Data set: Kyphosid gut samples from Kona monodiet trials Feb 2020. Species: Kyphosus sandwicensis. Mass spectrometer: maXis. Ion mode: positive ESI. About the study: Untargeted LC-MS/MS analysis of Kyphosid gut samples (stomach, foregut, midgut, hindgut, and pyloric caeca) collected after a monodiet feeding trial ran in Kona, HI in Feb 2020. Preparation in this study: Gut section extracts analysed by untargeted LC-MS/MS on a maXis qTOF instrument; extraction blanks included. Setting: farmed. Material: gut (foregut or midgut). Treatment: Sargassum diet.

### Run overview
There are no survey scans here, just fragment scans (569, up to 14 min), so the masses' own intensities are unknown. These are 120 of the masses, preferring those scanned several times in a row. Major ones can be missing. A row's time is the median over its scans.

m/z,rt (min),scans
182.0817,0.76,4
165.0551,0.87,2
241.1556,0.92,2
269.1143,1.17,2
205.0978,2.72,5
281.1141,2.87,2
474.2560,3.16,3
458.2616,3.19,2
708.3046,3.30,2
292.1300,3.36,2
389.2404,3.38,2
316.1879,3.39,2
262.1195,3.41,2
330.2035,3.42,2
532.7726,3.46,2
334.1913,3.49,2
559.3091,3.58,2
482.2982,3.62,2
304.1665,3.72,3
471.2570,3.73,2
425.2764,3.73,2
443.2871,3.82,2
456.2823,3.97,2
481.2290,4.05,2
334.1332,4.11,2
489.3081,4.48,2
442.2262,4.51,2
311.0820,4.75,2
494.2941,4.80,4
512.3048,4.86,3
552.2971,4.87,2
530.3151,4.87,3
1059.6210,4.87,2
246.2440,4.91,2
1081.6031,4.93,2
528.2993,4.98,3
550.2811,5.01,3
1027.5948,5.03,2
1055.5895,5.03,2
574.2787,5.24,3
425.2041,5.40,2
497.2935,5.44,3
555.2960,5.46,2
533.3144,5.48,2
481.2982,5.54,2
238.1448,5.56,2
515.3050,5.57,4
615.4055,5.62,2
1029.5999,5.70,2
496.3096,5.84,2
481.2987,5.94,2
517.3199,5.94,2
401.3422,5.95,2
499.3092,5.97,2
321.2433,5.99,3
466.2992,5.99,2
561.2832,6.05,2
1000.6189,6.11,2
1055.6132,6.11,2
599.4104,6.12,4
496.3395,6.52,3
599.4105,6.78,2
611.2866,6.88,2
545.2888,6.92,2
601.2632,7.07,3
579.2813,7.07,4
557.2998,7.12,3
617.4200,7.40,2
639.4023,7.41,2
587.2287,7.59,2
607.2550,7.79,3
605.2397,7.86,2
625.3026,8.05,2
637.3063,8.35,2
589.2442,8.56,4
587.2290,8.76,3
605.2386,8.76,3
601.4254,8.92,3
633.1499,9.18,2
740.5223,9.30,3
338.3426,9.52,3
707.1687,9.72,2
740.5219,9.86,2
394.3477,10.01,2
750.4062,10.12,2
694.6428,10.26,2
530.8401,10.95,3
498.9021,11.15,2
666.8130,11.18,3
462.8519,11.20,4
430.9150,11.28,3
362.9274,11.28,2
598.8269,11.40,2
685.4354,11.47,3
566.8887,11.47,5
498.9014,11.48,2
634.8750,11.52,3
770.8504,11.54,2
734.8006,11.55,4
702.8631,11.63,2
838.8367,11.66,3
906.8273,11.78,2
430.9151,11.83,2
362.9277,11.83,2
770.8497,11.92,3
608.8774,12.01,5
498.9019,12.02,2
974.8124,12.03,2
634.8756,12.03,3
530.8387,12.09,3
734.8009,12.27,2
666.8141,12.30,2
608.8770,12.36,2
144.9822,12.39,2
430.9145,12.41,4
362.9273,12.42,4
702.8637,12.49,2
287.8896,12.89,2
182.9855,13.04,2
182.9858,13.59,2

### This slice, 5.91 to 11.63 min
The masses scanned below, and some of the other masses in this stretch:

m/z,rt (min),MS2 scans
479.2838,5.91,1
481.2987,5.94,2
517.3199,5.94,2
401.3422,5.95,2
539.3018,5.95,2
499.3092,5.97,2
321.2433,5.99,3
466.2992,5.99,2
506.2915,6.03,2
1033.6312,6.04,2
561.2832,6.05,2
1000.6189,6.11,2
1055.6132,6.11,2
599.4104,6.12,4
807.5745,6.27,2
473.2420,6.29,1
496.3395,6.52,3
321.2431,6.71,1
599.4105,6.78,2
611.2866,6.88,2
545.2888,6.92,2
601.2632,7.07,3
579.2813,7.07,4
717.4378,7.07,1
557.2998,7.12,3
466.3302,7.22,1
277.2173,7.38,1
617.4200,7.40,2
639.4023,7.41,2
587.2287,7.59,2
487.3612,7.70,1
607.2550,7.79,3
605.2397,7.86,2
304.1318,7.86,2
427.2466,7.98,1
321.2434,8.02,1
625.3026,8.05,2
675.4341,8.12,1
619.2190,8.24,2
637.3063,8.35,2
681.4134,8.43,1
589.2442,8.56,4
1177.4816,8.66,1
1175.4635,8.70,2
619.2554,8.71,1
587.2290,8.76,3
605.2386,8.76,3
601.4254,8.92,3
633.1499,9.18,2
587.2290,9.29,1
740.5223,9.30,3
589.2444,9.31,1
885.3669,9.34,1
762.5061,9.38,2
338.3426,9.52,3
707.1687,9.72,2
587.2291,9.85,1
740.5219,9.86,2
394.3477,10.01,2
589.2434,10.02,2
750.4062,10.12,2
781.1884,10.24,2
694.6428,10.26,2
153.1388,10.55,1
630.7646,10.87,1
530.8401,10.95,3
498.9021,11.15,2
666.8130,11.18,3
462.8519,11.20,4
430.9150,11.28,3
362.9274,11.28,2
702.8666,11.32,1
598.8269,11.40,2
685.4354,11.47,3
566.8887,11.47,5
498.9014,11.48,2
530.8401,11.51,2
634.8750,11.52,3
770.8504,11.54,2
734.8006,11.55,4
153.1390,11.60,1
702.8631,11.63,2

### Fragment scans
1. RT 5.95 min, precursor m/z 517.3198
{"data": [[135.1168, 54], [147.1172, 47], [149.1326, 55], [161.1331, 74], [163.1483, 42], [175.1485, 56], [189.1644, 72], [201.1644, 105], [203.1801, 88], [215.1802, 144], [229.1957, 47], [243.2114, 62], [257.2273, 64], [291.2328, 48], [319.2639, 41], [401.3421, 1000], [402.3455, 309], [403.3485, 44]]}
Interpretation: Likely formula C27H48O7S ([M+H]+, ion C27H49O7S+). Estimated probability 0.94. Class: Steroids and steroid derivatives.
Fragment ions: 401.3421 C24H49O2S+ | 319.2639 C21H35O2+ | 291.2328 C19H31O2+ | 257.2273 C19H29+ | 243.2114 C18H27+ | 229.1957 C17H25+ | 215.1802 C16H23+ | 203.1801 C15H23+ | 201.1644 C15H21+ | 189.1644 C14H21+ | 175.1485 C13H19+ | 163.1483 C12H19+ | 161.1331 C12H17+ | 149.1326 C11H17+ | 147.1172 C11H15+ | 135.1168 C10H15+
Ranked candidates for C27H48O7S [M+H]+: 0.07 CC(CO)CCCC(C)C1CCC2C3C(O)CC4C(O)C(OS(=O)(=O)O)CCC4(C)C3CCC12C | 0.07 CC(CCCC(CO)COS(=O)(=O)O)C1CCC2C3C(O)CC4CC(O)CCC4(C)C3CCC12C (in silico) | 0.05 CC(CCCC(C)C1CCC2C3C(O)CC4C(O)C(O)CCC4(C)C3CCC12C)COS(=O)(=O)O | 0.81 something else

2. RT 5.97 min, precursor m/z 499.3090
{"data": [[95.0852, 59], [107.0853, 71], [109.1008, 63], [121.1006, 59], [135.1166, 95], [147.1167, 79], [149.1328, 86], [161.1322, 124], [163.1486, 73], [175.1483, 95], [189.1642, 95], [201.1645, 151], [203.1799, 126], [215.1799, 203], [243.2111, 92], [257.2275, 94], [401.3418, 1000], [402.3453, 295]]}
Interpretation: Comes out with scan 1, and the two masses fit one molecule, C27H48O7S, as [M+H]+ there and [M+H-H2O]+ here. That would make the ion C27H47O6S+.
Fragment ions: 401.3418 C27H45O2+ (loss of H2O4S) | 257.2275 C19H29+ | 243.2111 C18H27+ | 215.1799 C16H23+ | 203.1799 C15H23+ | 201.1645 C15H21+ | 189.1642 C14H21+ | 175.1483 C13H19+ | 163.1486 C12H19+ | 161.1322 C12H17+ | 149.1328 C11H17+ | 147.1167 C11H15+ | 135.1166 C10H15+ | 121.1006 C9H13+ | 109.1008 C8H13+ | 107.0853 C8H11+ | 95.0852 C7H11+

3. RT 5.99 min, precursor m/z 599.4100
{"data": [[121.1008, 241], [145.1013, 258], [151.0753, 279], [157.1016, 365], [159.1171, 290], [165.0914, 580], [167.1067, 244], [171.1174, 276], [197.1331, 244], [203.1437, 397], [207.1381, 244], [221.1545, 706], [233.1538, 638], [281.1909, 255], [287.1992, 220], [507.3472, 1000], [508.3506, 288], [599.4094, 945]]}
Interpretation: The ion is C40H55O4+. Estimated probability 0.95. Class: Prenol lipids.
Fragment ions: 599.4094 C40H55O4+ (precursor) | 507.3472 C33H47O4+ (loss of C7H8) | 287.1992 C19H27O2+ | 281.1909 C20H25O+ | 233.1538 C15H21O2+ | 221.1545 C14H21O2+ | 207.1381 C13H19O2+ | 203.1437 C14H19O+ | 197.1331 C15H17+ | 171.1174 C13H15+ | 167.1067 C10H15O2+ | 165.0914 C10H13O2+ | 159.1171 C12H15+ | 157.1016 C12H13+ | 151.0753 C9H11O2+ | 145.1013 C11H13+ | 121.1008 C9H13+

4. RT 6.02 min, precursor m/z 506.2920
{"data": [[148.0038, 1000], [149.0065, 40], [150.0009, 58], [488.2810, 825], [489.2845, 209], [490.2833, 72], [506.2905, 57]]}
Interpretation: Likely formula C26H45NO5S ([M+Na]+, ion C26H45NNaO5S+). Estimated probability 1.00. Class: Steroids and steroid derivatives.
Fragment ions: 506.2905 C26H45NNaO5S+ (precursor) | 488.2810 C26H43NNaO4S+ (loss of H2O) | 150.0009 C7H4NOS+
Ranked candidates for C26H45NO5S [M+Na]+: 0.08 CC(CCC(=O)NCCS(=O)(=O)O)C1CCC2C3C(O)CC4CCCCC4(C)C3CCC12C | 0.04 CC(CCC(=O)NCCS(=O)(=O)O)C1CCC2C3CCC4CC(O)CCC4(C)C3CC(C)C12 | 0.88 something else

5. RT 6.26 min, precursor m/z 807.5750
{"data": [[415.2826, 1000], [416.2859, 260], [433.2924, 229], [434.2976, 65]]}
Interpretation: The ion is C48H80NaO8+. Estimated probability 0.97. Class: Steroids and steroid derivatives.

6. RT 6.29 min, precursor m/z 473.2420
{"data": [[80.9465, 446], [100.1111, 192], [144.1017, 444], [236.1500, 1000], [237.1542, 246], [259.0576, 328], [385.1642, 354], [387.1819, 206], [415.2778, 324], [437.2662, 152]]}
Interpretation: Mass differences fit HCl to 437.2662. Fragments with one fitting formula: 100.1111 C6H14N+. Formula: undetermined. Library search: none.

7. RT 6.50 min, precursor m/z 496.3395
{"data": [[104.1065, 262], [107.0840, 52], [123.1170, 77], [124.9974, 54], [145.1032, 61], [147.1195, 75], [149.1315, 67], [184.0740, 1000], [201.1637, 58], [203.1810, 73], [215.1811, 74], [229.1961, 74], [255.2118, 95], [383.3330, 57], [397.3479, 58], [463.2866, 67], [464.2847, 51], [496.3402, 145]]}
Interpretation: [M+H]+ of LPC 16:0, C24H50NO7P (rule-based lipid annotation). The spectrum gives chain length, not branching or attachment site.
Fragment ions: 496.3402 C24H51NO7P+ (precursor) | 255.2118 C19H27+ | 229.1961 C17H25+ | 215.1811 C16H23+ | 203.1810 C15H23+ | 201.1637 C15H21+ | 184.0740 C5H15NO4P+ | 149.1315 C11H17+ | 123.1170 C9H15+ | 104.1065 C5H14NO+

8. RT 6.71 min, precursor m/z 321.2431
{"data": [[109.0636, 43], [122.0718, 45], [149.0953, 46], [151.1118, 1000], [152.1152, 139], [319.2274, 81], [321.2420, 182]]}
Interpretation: The ion is C20H33O3+. Estimated probability 0.99.
Fragment ions: 321.2420 C20H33O3+ (precursor) | 151.1118 C10H15O+ | 149.0953 C10H13O+

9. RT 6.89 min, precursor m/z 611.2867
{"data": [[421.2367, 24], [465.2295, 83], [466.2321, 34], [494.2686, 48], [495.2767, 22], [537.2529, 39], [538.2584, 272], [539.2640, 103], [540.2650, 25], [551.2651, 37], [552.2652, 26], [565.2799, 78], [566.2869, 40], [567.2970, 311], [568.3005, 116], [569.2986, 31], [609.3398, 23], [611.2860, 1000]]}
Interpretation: Likely formula C35H38N4O6 ([M+H]+, ion C35H39N4O6+). Estimated probability 0.96. Class: Tetrapyrroles and derivatives.
Fragment ions: 611.2860 C35H39N4O6+ (precursor) | 567.2970 C34H39N4O4+ (loss of CO2) | 566.2869 C34H38N4O4+• | 565.2799 C34H37N4O4+ (loss of CH2O2) | 551.2651 C33H35N4O4+ (loss of C2H4O2) | 538.2584 C34H36NO5+ (loss of CH3N3O) | 537.2529 C32H33N4O4+ (loss of C3H6O2) | 465.2295 C29H29N4O2+

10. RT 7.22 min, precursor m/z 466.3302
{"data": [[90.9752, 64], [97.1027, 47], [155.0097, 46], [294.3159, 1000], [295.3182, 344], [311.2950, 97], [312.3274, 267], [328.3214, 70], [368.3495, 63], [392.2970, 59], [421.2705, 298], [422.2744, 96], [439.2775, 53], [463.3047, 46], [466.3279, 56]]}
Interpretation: Likely formula C23H48NO6P ([M+H]+, ion C23H49NO6P+). Estimated probability 0.94. Class: Glycerophospholipids.
Fragment ions: 466.3279 C23H49NO6P+ (precursor) | 421.2705 C21H42O6P+ (loss of C2H7N) | 328.3214 C20H42NO2+ | 312.3274 C20H42NO+ | 311.2950 C20H39O2+ | 294.3159 C20H40N+ | 155.0097 C3H8O5P+
Ranked candidates for C23H48NO6P [M+H]+: 0.09 CCCCCCCCC=CCCCCCCCCNCCOP(=O)(O)OCC(O)CO (in silico) | 0.91 something else

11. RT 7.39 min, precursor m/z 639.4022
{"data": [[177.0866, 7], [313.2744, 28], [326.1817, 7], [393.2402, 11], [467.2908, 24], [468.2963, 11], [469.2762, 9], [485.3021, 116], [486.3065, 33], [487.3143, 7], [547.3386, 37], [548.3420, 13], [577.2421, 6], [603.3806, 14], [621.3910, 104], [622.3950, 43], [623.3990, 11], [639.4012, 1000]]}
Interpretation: Likely formula C40H56O5 ([M+Na]+, ion C40H56NaO5+). Estimated probability 0.99. Class: Prenol lipids.
Fragment ions: 639.4012 C40H56NaO5+ (precursor) | 621.3910 C40H54NaO4+ (loss of H2O) | 469.2762 C32H37O3+ | 467.2908 C31H40NaO2+ | 313.2744 C19H37O3+
Ranked candidates for C40H56O5 [M+Na]+: 0.29 Fucoxanthinol, CC(C=C=C1C(C)(C)CC(O)CC1(C)O)=CC=CC(C)=CC=CC=C(C)C=CC=C(C)C(=O)CC12OC1(C)CC(O)CC2(C)C | 0.03 Allenicmytiloxanthin, CC(C=C=C1C(C)(C)CC(O)CC1(C)O)=CC=CC(C)=CC=CC=C(C)C=CC=C(C)C(O)=CC(=O)C1(C)CC(O)CC1(C)C | 0.68 something else

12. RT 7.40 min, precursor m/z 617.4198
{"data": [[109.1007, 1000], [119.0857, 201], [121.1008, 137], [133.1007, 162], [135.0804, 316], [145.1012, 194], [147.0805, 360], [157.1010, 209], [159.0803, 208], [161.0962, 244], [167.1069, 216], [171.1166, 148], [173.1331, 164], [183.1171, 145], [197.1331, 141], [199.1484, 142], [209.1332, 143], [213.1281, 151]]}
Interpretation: Appears at about the same time as scan 11, and together they fit one molecule, C40H56O5, as [M+Na]+ there and [M+H]+ here. That would make the ion C40H57O5+.
Fragment ions: 213.1281 C15H17O+ | 209.1332 C16H17+ | 199.1484 C15H19+ | 197.1331 C15H17+ | 183.1171 C14H15+ | 173.1331 C13H17+ | 171.1166 C13H15+ | 167.1069 C10H15O2+ | 161.0962 C11H13O+ | 159.0803 C11H11O+ | 157.1010 C12H13+ | 147.0805 C10H11O+ | 145.1012 C11H13+ | 135.0804 C9H11O+ | 133.1007 C10H13+ | 121.1008 C9H13+ | 119.0857 C9H11+ | 109.1007 C8H13+
Ranked candidates for C40H56O5 [M+H]+: 0.44 Fucoxanthinol, CC(C=C=C1C(C)(C)CC(O)CC1(C)O)=CC=CC(C)=CC=CC=C(C)C=CC=C(C)C(=O)CC12OC1(C)CC(O)CC2(C)C | 0.05 Allenicmytiloxanthin, CC(C=C=C1C(C)(C)CC(O)CC1(C)O)=CC=CC(C)=CC=CC=C(C)C=CC=C(C)C(O)=CC(=O)C1(C)CC(O)CC1(C)C | 0.05 CC(C=CC=C(C)C=CC12OC1(C)CC(O)CC2(C)C)=CC=CC=C(C)C=CC=C(C=C=C1C(C)(C)CC(O)CC1(C)O)CO | 0.46 something else

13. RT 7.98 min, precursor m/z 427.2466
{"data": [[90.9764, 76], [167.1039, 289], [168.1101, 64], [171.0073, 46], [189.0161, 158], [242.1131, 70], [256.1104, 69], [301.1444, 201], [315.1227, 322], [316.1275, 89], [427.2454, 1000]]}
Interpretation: Likely formula C24H36O5 ([M+Na]+, ion C24H36NaO5+). Estimated probability 0.95. Class: Benzene and substituted derivatives.
Fragment ions: 427.2454 C24H36NaO5+ (precursor) | 315.1227 C16H20NaO5+ | 301.1444 C18H21O4+ | 189.0161 C8H6NaO4+ | 167.1039 C8H16NaO2+
Ranked candidates for C24H36O5 [M+Na]+: 0.08 CCCCC(CC)COC(=O)c1ccccc1C(=O)OCC(CC)CCC(C)=O (in silico) | 0.05 2-O-octanoyl 1-O-octyl benzene-1,2-dicarboxylate, CCCCCCCCOC(=O)c1ccccc1C(=O)OC(=O)CCCCCCC | 0.87 something else

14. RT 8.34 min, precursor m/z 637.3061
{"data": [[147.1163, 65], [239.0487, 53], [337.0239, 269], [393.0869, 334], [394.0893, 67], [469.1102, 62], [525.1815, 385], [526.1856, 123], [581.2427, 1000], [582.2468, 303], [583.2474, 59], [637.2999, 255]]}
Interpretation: Tentative composition C33H51O8P2+. Estimated probability 0.58.
Fragment ions: 637.2999 C33H51O8P2+ (precursor) | 581.2427 C29H43O8P2+ (loss of C4H8) | 525.1815 C25H35O8P2+ | 393.0869 C15H23O8P2+ | 147.1163 C11H15+
Ranked candidates for C33H50O8P2 [M+H]+: 0.47 CC(C)(C)c1ccc(OP2(=O)OCC3(CO2)COP(=O)(Oc2ccc(C(C)(C)C)cc2C(C)(C)C)OC3)c(C(C)(C)C)c1 | 0.53 something else

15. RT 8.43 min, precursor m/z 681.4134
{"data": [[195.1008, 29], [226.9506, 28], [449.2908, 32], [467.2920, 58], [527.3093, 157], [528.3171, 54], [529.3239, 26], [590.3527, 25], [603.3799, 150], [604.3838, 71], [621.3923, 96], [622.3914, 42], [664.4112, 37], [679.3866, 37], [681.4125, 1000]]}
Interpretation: The ion is C42H58NaO6+. Estimated probability 0.98. Class: Prenol lipids.
Fragment ions: 681.4125 C42H58NaO6+ (precursor) | 664.4112 C42H57NaO5+• | 621.3923 C40H54NaO4+ (loss of C2H4O2) | 195.1008 C11H15O3+

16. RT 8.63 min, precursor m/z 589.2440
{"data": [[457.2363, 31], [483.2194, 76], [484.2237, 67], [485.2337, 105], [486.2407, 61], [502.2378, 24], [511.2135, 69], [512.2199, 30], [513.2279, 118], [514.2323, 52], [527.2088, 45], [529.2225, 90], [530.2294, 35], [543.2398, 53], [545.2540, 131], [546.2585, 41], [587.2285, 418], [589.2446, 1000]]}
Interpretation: Tentative composition C35H33N4O5+. Estimated probability 0.58.
Fragment ions: 589.2446 C35H33N4O5+ (precursor) | 545.2540 C34H33N4O3+ (loss of CO2) | 543.2398 C34H31N4O3+ (loss of CH2O2) | 529.2225 C33H29N4O3+ (loss of C2H4O2) | 527.2088 C33H27N4O3+ (loss of C2H6O2) | 513.2279 C33H29N4O2+ (loss of C2H4O3) | 511.2135 C33H27N4O2+ (loss of C2H6O3) | 502.2378 C34H32NO3+ (loss of CHN3O2) | 484.2237 C29H30N3O4+
Ranked candidates for C35H32N4O5 [M+H]+: 0.47 C=Cc1c(C)c2cc3nc(c4c5[nH]c(cc6nc(cc1[nH]2)C(C)=C6CC)c(C)c5C(=O)C4C(=O)OC)C(C=CC(=O)O)=C3C | 0.53 something else

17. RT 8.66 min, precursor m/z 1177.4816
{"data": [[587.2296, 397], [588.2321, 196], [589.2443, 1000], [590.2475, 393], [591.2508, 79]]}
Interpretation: Tentative composition C70H65N8O10+. This ion alone may not settle the call. Much of the strong signal is not assigned to this ion.

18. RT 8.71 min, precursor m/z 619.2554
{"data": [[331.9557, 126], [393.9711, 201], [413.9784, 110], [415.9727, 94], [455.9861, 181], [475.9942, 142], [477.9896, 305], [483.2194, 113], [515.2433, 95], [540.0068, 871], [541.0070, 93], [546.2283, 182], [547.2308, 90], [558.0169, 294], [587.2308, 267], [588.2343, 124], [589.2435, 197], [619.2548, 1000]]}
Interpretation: Mass differences fit CH2O to 589.2435, CH4O to 587.2308. Formula: undetermined. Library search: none.

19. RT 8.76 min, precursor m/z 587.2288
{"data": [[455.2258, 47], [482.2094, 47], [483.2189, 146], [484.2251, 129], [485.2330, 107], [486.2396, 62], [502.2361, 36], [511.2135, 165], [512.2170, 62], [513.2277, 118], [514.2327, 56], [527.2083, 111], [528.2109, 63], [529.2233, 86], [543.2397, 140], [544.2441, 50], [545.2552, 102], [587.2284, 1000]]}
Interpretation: Mass differences fit CO2 to 543.2397, C2H4O2 to 527.2083, C2H2O3 to 513.2277. Formula candidates: C34H35O9+ 0.17. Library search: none.

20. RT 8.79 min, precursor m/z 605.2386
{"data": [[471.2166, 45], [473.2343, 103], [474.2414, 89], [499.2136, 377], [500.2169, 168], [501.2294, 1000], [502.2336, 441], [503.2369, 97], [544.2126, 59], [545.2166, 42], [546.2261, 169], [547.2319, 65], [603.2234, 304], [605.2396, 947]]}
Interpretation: Tentative composition C35H33N4O6+. Estimated probability 0.54. Class: Tetrapyrroles and derivatives.
Fragment ions: 605.2396 C35H33N4O6+ (precursor) | 545.2166 C33H29N4O4+ (loss of C2H4O2) | 474.2414 C33H32NO2+
Ranked candidates for C35H32N4O6 [M+H]+: 0.42 C=Cc1c(C)c2cc3nc(c4c5[nH]c(cc6nc(cc1[nH]2)C(C)=C6CC)c(C)c5C(=O)C4(O)C(=O)OC)C(C=CC(=O)O)=C3C | 0.58 something else

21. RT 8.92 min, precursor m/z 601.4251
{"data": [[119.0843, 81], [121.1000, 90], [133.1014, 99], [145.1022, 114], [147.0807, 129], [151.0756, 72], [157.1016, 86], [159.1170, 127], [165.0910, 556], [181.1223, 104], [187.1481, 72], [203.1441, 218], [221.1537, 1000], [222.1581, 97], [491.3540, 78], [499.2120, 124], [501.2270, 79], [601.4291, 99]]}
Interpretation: Tentative composition C40H57O4+. Estimated probability 0.79.
Fragment ions: 601.4291 C40H57O4+ (precursor) | 491.3540 C33H47O3+ | 221.1537 C14H21O2+ | 203.1441 C14H19O+ | 187.1481 C14H19+ | 181.1223 C11H17O2+ | 165.0910 C10H13O2+ | 159.1170 C12H15+ | 157.1016 C12H13+ | 151.0756 C9H11O2+ | 147.0807 C10H11O+ | 145.1022 C11H13+ | 133.1014 C10H13+

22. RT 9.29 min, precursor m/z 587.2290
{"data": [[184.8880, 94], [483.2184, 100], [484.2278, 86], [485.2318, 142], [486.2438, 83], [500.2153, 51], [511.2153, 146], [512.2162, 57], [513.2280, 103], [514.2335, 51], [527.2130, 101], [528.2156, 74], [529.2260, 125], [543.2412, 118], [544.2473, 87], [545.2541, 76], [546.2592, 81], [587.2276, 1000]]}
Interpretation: Mass differences fit CO2 to 543.2412, C2H2O3 to 513.2280. Formula: undetermined. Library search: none.

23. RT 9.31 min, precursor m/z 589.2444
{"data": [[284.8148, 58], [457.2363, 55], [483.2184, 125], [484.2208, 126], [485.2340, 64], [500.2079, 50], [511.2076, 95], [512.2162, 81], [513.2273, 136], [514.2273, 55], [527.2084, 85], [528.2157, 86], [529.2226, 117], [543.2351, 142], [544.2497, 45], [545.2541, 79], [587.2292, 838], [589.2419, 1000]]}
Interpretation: Tentative composition C35H33N4O5+.

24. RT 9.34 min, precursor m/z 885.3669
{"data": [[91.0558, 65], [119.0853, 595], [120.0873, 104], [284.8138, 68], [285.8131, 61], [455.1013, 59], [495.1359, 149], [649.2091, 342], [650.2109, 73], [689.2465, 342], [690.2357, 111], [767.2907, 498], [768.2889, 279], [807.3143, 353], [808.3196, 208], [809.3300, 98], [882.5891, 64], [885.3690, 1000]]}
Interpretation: [M+H]+ of C53H58O8P2; best candidate, uncertain: CC(C)(c1ccccc1)c1ccc(OP2(=O)OCC3(CO2)COP(=O)(Oc2ccc(C(C)(C)c4ccccc4)cc2C(C)(C)c2ccccc2)OC3)c(C(C)(C)c2ccccc2)c1. Estimated probability 0.53.
Fragment ions: 885.3690 C53H59O8P2+ (precursor) | 119.0853 C9H11+
Ranked candidates for C53H58O8P2 [M+H]+: 0.53 CC(C)(c1ccccc1)c1ccc(OP2(=O)OCC3(CO2)COP(=O)(Oc2ccc(C(C)(C)c4ccccc4)cc2C(C)(C)c2ccccc2)OC3)c(C(C)(C)c2ccccc2)c1 | 0.47 something else

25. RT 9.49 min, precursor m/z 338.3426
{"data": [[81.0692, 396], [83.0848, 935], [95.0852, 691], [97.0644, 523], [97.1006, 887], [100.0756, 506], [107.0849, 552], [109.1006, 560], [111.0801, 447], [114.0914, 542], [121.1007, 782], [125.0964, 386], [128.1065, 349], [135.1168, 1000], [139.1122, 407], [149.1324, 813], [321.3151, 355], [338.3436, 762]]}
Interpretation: Likely formula C22H43NO ([M+H]+, ion C22H44NO+). Estimated probability 0.97. Class: Fatty Acyls.
Fragment ions: 338.3436 C22H44NO+ (precursor) | 321.3151 C22H41O+ (loss of NH3) | 149.1324 C11H17+ | 139.1122 C9H15O+ | 135.1168 C10H15+ | 128.1065 C7H14NO+ | 125.0964 C8H13O+ | 121.1007 C9H13+ | 114.0914 C6H12NO+ | 111.0801 C7H11O+ | 109.1006 C8H13+ | 107.0849 C8H11+ | 100.0756 C5H10NO+ | 97.1006 C7H13+ | 97.0644 C6H9O+ | 95.0852 C7H11+ | 83.0848 C6H11+ | 81.0692 C6H9+

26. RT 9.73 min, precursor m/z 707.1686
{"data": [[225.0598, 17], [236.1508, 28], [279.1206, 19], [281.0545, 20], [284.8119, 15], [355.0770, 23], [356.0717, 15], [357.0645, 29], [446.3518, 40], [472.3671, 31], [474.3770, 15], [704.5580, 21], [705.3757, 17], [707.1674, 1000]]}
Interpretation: Likely siloxane background ion. A better scan would help confirm this. Estimated probability 0.93.

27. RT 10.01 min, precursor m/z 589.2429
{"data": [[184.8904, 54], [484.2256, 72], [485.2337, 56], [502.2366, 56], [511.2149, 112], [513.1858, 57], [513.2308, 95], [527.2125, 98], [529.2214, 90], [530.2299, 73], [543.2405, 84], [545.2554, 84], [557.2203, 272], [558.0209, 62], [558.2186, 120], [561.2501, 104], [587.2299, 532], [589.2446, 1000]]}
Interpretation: Mass differences fit CO to 561.2501, C2H4O2 to 529.2214. Formula: undetermined. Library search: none.

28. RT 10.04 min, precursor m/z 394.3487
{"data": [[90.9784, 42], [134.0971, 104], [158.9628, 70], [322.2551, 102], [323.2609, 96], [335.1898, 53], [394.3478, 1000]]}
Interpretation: [M+H]+ of C28H43N; best candidate, uncertain: DODPA, CC(C)(C)CC(C)(C)c1ccc(Nc2ccc(C(C)(C)CC(C)(C)C)cc2)cc1. Estimated probability 0.53.
Fragment ions: 394.3478 C28H44N+ (precursor) | 323.2609 C23H33N+• | 322.2551 C23H32N+ (loss of C5H12) | 134.0971 C9H12N+
Ranked candidates for C28H43N [M+H]+: 0.53 DODPA, CC(C)(C)CC(C)(C)c1ccc(Nc2ccc(C(C)(C)CC(C)(C)C)cc2)cc1 | 0.47 something else

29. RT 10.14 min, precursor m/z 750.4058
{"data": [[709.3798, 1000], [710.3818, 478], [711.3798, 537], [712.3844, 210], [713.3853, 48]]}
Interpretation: Formula candidates: C32H65NO16P+ 0.12. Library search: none.

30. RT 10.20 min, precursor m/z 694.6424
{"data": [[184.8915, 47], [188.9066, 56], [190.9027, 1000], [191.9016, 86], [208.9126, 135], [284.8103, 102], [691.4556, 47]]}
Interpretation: Likely inorganic or metal-containing ion. Estimated probability 0.80.

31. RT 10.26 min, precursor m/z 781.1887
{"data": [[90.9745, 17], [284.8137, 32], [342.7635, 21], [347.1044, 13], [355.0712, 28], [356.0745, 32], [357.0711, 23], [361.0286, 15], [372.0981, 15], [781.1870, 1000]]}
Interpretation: Likely siloxane background ion. A better scan would help confirm this. Estimated probability 0.93.

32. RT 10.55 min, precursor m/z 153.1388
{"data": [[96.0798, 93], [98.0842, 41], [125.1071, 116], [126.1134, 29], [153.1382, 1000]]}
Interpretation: The ion is C9H17N2+. Estimated probability 1.00. Class: Azepanes.
Fragment ions: 153.1382 C9H17N2+ (precursor) | 125.1071 C7H13N2+ (loss of C2H4) | 96.0798 C6H10N+ (loss of C3H7N)

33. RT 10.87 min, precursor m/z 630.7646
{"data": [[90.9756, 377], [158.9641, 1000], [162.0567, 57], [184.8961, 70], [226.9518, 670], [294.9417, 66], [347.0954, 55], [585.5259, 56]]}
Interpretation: Likely inorganic or metal-containing ion. Estimated probability 0.80.

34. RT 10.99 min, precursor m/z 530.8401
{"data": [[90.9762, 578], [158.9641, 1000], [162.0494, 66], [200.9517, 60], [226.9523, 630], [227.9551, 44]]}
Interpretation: Reads as salt cluster ion (C5H9O12Cl2Na7K+). Estimated probability 0.85.

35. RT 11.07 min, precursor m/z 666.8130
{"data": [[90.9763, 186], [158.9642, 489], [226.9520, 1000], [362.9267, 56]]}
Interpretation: Likely inorganic or metal-containing ion. Estimated probability 0.80.

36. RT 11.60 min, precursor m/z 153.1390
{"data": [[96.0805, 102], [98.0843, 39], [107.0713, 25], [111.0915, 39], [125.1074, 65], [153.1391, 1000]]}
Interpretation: The ion is C9H17N2+. Estimated probability 1.00. Class: Azepanes.
Fragment ions: 153.1391 C9H17N2+ (precursor) | 125.1074 C7H13N2+ (loss of C2H4) | 111.0915 C6H11N2+ (loss of C3H6) | 96.0805 C6H10N+ (loss of C3H7N)

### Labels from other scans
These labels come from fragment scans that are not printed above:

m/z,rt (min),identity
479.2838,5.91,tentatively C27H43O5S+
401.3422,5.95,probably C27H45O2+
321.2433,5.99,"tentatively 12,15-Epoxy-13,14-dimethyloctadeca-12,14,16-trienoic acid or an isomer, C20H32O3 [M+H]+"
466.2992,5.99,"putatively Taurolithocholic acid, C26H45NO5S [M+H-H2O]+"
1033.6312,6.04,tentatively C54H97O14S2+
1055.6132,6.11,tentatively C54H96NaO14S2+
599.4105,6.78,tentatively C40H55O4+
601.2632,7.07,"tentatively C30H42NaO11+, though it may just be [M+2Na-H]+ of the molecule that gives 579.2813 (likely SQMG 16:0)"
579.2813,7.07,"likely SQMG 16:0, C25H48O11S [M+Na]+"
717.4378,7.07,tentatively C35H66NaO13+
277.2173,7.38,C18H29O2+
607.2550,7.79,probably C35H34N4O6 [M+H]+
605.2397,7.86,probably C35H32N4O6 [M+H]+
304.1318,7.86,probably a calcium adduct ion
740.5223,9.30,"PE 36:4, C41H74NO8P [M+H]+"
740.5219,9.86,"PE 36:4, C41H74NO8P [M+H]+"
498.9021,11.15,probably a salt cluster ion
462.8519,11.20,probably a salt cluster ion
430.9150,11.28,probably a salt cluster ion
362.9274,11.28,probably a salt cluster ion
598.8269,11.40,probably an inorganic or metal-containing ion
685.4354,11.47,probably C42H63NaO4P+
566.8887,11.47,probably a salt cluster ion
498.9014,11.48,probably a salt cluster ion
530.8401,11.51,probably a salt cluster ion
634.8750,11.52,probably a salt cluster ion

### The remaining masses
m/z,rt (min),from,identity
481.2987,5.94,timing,probably [M+H-2H2O]+ of the molecule that gives 517.3199 (C27H48O7S)
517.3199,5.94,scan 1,probably C27H48O7S [M+H]+
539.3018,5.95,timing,probably [M+Na]+ of the molecule that gives 517.3199 (C27H48O7S)
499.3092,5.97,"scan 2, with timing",probably [M+H-H2O]+ of the molecule that gives 517.3199 (C27H48O7S)
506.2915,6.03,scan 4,probably C26H45NO5S [M+Na]+
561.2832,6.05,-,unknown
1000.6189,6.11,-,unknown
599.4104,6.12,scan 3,C40H55O4+
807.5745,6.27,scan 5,C48H80NaO8+
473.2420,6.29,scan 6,unknown
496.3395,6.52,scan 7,"LPC 16:0, C24H50NO7P [M+H]+"
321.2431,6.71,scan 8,C20H33O3+
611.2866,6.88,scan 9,probably C35H38N4O6 [M+H]+
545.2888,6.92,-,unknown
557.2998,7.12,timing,probably [M+H]+ of the molecule that gives 579.2813 (likely SQMG 16:0)
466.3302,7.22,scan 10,probably C23H48NO6P [M+H]+
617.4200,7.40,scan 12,probably C40H56O5 [M+H]+
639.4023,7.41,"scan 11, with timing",probably [M+Na]+ of the molecule that gives 617.4200 (C40H56O5)
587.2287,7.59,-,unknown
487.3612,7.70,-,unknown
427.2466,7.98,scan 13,probably C24H36O5 [M+Na]+
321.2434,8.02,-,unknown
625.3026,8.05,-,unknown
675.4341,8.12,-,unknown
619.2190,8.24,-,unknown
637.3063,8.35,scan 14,tentatively C33H51O8P2+
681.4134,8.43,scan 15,C42H58NaO6+
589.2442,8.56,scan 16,tentatively C35H33N4O5+
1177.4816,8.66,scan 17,tentatively C70H65N8O10+ (the spectrum may be mixed)
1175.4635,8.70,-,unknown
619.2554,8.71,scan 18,unknown
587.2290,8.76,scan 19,unknown
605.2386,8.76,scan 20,tentatively C35H33N4O6+
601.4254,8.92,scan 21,tentatively C40H57O4+
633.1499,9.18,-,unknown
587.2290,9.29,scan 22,unknown
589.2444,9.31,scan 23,tentatively C35H33N4O5+
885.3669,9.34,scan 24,"tentatively CC(C)(c1ccccc1)c1ccc(OP2(=O)OCC3(CO2)COP(=O)(Oc2ccc(C(C)(C)c4ccccc4)cc2C(C)(C)c2ccccc2)OC3)c(C(C)(C)c2ccccc2)c1, C53H58O8P2 [M+H]+, usually a lab contaminant"
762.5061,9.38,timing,probably [M+Na]+ of the molecule that gives 740.5223 (PE 36:4)
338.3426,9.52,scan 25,probably C22H43NO [M+H]+
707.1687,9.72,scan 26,probably a siloxane background ion
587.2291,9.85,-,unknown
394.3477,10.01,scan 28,"tentatively DODPA, C28H43N [M+H]+, usually a lab contaminant"
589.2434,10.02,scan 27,unknown
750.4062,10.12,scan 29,unknown
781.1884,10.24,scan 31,probably a siloxane background ion
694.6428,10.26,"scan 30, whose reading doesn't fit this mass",unknown
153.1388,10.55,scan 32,C9H17N2+
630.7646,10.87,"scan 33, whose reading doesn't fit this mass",unknown
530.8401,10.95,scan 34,probably a salt cluster ion
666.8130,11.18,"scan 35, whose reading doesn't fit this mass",unknown
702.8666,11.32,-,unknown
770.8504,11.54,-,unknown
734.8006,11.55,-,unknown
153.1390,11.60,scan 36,C9H17N2+
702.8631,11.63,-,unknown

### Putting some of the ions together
- At 5.94 min, 4 masses probably come from one molecule, C27H48O7S: 517.3199 [M+H]+, 539.3018 [M+Na]+, 499.3092 [M+H-H2O]+ and 481.2987 [M+H-2H2O]+.
- At 7.07 min, 2 masses probably come from one molecule, likely SQMG 16:0 (C25H48O11S): 579.2813 [M+Na]+ and 557.2998 [M+H]+.
- At 7.40 min, 2 masses probably come from one molecule, C40H56O5: 617.4200 [M+H]+ and 639.4023 [M+Na]+.
- At 9.30 min, 2 masses probably come from one molecule, PE 36:4 (C41H74NO8P): 740.5223 [M+H]+ and 762.5061 [M+Na]+.